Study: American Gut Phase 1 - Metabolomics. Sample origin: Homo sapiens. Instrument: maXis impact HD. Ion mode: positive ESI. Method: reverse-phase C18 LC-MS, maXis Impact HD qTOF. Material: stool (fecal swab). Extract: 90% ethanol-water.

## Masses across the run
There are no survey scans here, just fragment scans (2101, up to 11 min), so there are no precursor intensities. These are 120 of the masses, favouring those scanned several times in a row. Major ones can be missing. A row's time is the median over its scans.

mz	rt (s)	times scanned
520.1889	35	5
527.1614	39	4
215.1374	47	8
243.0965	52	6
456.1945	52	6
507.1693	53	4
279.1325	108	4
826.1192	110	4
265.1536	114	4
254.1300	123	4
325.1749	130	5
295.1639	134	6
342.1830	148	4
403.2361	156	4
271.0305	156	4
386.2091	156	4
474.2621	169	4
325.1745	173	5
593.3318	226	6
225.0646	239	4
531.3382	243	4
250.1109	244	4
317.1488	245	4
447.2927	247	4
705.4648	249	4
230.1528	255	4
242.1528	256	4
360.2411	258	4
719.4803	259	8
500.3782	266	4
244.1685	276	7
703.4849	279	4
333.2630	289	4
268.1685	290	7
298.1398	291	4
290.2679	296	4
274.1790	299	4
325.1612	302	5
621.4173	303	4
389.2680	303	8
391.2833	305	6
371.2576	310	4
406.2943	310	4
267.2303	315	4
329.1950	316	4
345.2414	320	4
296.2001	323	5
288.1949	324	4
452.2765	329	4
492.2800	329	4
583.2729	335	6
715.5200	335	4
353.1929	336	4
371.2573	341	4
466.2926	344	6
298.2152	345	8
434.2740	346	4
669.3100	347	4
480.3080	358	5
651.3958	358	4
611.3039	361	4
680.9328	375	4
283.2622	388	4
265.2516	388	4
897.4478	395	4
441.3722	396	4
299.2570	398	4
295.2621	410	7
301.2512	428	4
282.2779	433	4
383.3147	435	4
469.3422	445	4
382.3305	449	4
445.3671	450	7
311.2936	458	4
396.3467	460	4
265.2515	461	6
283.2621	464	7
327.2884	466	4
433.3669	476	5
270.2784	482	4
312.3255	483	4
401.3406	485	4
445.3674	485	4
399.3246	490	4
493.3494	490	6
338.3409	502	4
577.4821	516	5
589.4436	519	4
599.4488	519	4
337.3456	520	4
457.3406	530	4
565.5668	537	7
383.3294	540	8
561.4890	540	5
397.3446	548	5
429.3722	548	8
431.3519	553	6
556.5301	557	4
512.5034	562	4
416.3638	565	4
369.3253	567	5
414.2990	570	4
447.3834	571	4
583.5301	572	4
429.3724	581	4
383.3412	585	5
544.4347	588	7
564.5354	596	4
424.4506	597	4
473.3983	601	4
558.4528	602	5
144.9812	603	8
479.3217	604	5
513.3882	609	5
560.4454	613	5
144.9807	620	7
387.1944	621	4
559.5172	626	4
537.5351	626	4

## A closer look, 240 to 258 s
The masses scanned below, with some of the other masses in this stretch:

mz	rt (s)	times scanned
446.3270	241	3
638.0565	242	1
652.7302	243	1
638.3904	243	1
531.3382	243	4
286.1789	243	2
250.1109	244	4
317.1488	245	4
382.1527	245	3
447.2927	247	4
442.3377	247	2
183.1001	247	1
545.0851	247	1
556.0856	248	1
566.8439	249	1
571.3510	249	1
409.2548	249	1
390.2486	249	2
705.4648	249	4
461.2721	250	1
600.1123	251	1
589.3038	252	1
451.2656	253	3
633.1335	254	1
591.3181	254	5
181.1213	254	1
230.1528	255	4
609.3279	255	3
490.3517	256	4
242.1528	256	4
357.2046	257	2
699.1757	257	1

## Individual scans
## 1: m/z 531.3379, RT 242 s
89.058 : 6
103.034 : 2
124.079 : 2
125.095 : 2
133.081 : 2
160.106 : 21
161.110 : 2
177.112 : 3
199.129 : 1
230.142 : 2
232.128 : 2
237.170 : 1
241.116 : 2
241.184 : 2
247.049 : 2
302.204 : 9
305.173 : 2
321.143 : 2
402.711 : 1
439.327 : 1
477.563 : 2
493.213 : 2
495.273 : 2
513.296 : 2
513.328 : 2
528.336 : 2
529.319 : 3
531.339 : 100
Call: Low-mass fragments fit 160.106 C6H14N3O2+, 125.095 C8H13O+, 89.058 C4H9O2+. No formula scored well. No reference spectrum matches.

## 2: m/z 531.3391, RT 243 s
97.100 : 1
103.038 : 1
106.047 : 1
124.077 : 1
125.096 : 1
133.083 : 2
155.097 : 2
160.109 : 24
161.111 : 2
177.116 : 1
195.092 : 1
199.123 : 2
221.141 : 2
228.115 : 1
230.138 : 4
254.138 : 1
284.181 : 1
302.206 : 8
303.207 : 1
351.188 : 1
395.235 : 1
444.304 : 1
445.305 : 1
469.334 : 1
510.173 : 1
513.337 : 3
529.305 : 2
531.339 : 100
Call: Low-mass fragments fit 103.038 C4H7O3+, 97.100 C7H13+. No formula scored well. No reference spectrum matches.

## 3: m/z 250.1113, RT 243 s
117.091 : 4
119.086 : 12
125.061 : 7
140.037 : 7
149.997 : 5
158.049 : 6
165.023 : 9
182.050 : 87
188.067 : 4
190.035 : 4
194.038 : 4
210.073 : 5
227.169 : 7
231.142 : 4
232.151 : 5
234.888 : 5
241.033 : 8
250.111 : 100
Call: Best ion formula, uncertain: C11H16N5S+. Possibly formed in the source.

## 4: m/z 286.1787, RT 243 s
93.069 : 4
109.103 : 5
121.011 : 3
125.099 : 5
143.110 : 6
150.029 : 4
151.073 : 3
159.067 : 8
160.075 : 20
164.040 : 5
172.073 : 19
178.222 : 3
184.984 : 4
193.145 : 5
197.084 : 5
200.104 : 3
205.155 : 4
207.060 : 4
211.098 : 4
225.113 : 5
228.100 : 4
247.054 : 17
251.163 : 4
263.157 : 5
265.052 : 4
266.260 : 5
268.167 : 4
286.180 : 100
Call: Neutral losses: H2O to 268.167. Low-mass fragments fit 93.069 C7H9+. No formula scored well. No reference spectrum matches.

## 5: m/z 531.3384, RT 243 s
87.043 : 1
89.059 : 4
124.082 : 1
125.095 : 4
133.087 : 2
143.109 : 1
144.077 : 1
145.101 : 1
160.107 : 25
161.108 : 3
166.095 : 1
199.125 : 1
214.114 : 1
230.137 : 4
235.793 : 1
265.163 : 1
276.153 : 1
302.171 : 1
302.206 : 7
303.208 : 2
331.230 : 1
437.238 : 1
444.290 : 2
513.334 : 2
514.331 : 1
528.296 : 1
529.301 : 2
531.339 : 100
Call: Low-mass fragments fit 160.107 C6H14N3O2+, 125.095 C8H13O+, 89.059 C4H9O2+. No formula scored well. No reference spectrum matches.

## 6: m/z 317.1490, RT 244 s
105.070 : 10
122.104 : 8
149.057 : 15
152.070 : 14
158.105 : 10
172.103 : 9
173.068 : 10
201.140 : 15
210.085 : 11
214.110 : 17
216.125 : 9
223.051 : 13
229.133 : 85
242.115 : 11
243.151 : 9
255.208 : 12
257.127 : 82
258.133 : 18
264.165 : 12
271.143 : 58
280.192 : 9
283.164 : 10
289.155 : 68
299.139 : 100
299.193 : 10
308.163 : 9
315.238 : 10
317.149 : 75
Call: Composition C17H21N2O4+; not identified further. A better scan would help confirm this.

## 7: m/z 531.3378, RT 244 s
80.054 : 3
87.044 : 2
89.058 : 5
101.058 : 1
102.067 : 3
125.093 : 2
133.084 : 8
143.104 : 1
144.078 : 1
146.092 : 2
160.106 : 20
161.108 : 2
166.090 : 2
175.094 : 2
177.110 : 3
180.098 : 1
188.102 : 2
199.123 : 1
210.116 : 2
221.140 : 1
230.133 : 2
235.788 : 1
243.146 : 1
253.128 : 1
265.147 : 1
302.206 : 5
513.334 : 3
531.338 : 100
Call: Low-mass fragments fit 89.058 C4H9O2+, 87.044 C4H7O2+. No formula scored well. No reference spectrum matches.

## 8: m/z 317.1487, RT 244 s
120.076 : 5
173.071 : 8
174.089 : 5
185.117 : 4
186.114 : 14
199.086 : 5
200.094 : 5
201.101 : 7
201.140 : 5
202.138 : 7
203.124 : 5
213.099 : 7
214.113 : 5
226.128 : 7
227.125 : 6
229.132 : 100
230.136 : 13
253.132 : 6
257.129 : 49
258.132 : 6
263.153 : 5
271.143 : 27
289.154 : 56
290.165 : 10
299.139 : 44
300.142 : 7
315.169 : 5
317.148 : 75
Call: Composition C17H21N2O4+; not identified further. A better scan would help confirm this.

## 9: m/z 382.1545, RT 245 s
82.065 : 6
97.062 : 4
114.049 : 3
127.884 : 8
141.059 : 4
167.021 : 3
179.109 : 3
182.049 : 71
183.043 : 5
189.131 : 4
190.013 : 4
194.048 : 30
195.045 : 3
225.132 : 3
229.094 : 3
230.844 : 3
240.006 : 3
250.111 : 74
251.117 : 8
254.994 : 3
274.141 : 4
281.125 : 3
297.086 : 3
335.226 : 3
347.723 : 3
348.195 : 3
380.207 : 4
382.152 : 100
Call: Likely CSc1nc(NCC=C(C)C)c2ncn(C3OC(CO)C(O)C3O)c2n1 (C16H23N5O4S, [M+H]+). Likely class: Purine nucleosides.
Assigned peaks: 82.065 C5H8N+; 179.109 C8H19O2S+; 182.049 C8H10N2OS+•; 183.043 C12H7O2+; 194.048 C7H8N5S+; 195.045 C10H11O2S+; 240.006 C8H6N3O4S+; 250.111 C11H16N5S+ from *n1cnc2c(NCC=C(C)C)nc(SC)nc21; 382.152 C16H24N5O4S+ (precursor)
Ranked candidates for C16H23N5O4S [M+H]+: CSc1nc(NCC=C(C)C)c2ncn(C3OC(CO)C(O)C3O)c2n1 0.73; something else 0.27

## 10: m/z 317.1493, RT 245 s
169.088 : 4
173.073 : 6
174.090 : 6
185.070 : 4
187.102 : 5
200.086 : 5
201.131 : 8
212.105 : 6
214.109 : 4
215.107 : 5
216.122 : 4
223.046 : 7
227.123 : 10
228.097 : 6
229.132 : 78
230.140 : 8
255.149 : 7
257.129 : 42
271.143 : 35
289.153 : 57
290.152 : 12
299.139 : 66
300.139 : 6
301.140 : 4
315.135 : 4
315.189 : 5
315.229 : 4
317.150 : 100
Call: Neutral losses: CO to 289.153, CH2O2 to 271.143, C2H4O2 to 257.129. No formula scored well. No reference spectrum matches.

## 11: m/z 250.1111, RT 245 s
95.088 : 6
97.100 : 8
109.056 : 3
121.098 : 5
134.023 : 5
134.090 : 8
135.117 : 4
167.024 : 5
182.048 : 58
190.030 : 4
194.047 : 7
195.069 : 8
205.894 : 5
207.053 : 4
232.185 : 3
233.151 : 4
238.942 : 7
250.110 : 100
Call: Ion C11H16N5S+, likely [M+H]+ of C11H15N5S; structure open. A better scan would help confirm this.
Assigned peaks: 97.100 C7H13+; 182.048 C6H8N5S+ loss of C5H8; 194.047 C7H8N5S+ loss of C4H8; 250.110 C11H16N5S+ (precursor)
Ranked candidates for C11H15N5S [M+H]+: N-(3-methylbut-2-enyl)-2-methylsulfanyl-7H-purin-6-amine, CSc1nc(NCC=C(C)C)c2[nH]cnc2n1 0.15; something else 0.85

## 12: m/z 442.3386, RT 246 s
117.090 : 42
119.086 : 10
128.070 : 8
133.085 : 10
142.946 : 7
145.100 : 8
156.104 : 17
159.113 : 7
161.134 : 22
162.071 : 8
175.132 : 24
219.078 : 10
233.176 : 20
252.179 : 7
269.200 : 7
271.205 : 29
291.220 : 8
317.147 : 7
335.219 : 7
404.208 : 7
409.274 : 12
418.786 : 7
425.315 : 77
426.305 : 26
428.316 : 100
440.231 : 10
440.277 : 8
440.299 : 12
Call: Low-mass fragments fit 145.100 C11H13+, 133.085 C6H13O3+, 128.070 C6H10NO2+, 117.090 C6H13O2+. No formula scored well. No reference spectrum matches.

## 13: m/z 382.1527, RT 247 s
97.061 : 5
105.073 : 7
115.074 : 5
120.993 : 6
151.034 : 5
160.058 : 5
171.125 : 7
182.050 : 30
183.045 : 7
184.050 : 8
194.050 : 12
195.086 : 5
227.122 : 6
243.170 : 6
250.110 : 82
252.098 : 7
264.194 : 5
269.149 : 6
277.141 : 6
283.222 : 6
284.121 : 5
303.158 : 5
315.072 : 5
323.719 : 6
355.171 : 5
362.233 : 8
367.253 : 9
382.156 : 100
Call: Neutral losses: C5H8O4 to 250.110. Low-mass fragments fit 115.074 C6H11O2+. No formula scored well. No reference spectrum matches.

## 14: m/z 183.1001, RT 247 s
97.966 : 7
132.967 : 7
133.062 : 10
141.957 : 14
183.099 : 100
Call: Best ion formula, uncertain: C10H15O3+. A better scan would help confirm this.

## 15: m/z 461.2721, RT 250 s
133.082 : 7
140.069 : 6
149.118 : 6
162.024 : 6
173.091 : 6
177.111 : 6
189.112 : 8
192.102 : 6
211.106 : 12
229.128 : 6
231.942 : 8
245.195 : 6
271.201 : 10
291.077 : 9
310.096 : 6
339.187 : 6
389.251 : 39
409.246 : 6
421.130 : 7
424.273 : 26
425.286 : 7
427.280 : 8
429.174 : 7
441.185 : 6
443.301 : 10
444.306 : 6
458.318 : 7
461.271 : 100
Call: Low-mass fragments fit 173.091 C7H13N2O3+. No formula scored well. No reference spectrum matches.

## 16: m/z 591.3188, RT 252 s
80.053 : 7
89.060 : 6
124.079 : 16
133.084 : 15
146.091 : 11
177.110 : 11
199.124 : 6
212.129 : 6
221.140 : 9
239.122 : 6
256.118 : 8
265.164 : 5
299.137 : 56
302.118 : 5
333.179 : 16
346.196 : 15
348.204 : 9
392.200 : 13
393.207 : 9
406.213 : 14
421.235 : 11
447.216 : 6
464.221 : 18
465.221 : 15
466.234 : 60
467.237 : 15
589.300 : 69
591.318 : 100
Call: Low-mass fragments fit 146.091 C5H12N3O2+, 89.060 C4H9O2+. No formula scored well. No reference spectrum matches.

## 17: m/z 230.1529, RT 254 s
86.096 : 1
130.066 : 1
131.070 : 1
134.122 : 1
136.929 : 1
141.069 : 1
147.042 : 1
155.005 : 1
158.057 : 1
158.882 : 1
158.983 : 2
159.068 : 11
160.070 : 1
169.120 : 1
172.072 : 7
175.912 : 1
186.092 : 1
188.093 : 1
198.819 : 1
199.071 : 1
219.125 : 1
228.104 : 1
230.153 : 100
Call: Ion C15H20NO+, likely [M+H]+ of C15H19NO; structure open.

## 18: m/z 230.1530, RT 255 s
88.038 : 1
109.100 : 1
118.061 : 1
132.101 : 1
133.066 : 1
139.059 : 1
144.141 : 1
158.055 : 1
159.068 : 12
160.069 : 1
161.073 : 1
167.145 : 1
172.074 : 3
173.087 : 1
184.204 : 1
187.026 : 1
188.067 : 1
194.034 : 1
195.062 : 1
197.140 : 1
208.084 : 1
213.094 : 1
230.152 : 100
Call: Composition C15H20NO+; not identified further. A better scan would help confirm this.

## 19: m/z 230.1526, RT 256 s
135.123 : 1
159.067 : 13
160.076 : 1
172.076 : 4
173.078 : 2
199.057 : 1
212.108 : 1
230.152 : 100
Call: Ion C15H20NO+, likely [M+H]+ of C15H19NO; structure open. A better scan would help confirm this.
Assigned peaks: 159.067 C10H9NO+•; 230.152 C15H20NO+ (precursor)
Ranked candidates for C15H19NO [M+H]+: 2-hexyl-1H-quinolin-4-one, CCCCCCc1cc(=O)c2ccccc2[nH]1 (in silico) 0.16; 2-(2,3-dimethylbutyl)quinoline-4-one, CC(C)C(C)Cc1cc(=O)c2ccccc2[nH]1 0.03; something else 0.81

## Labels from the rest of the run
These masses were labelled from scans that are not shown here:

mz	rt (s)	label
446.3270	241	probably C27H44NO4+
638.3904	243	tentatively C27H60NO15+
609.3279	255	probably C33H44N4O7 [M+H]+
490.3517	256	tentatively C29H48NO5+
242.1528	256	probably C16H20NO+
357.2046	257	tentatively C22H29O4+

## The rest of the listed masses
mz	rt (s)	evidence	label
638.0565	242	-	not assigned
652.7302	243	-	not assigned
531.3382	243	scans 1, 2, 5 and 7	not assigned
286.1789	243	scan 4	not assigned
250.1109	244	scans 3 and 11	probably C11H15N5S [M+H]+
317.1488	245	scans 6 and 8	probably C17H21N2O4+
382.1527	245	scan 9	likely CSc1nc(NCC=C(C)C)c2ncn(C3OC(CO)C(O)C3O)c2n1, C16H23N5O4S [M+H]+
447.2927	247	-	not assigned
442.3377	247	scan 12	not assigned
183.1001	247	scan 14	tentatively C10H15O3+
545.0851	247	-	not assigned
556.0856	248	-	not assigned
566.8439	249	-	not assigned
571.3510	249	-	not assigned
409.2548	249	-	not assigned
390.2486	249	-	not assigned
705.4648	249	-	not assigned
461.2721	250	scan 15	not assigned
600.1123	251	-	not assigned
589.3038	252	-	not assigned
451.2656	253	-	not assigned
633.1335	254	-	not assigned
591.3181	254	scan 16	not assigned
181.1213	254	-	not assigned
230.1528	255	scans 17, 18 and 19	probably C15H19NO [M+H]+
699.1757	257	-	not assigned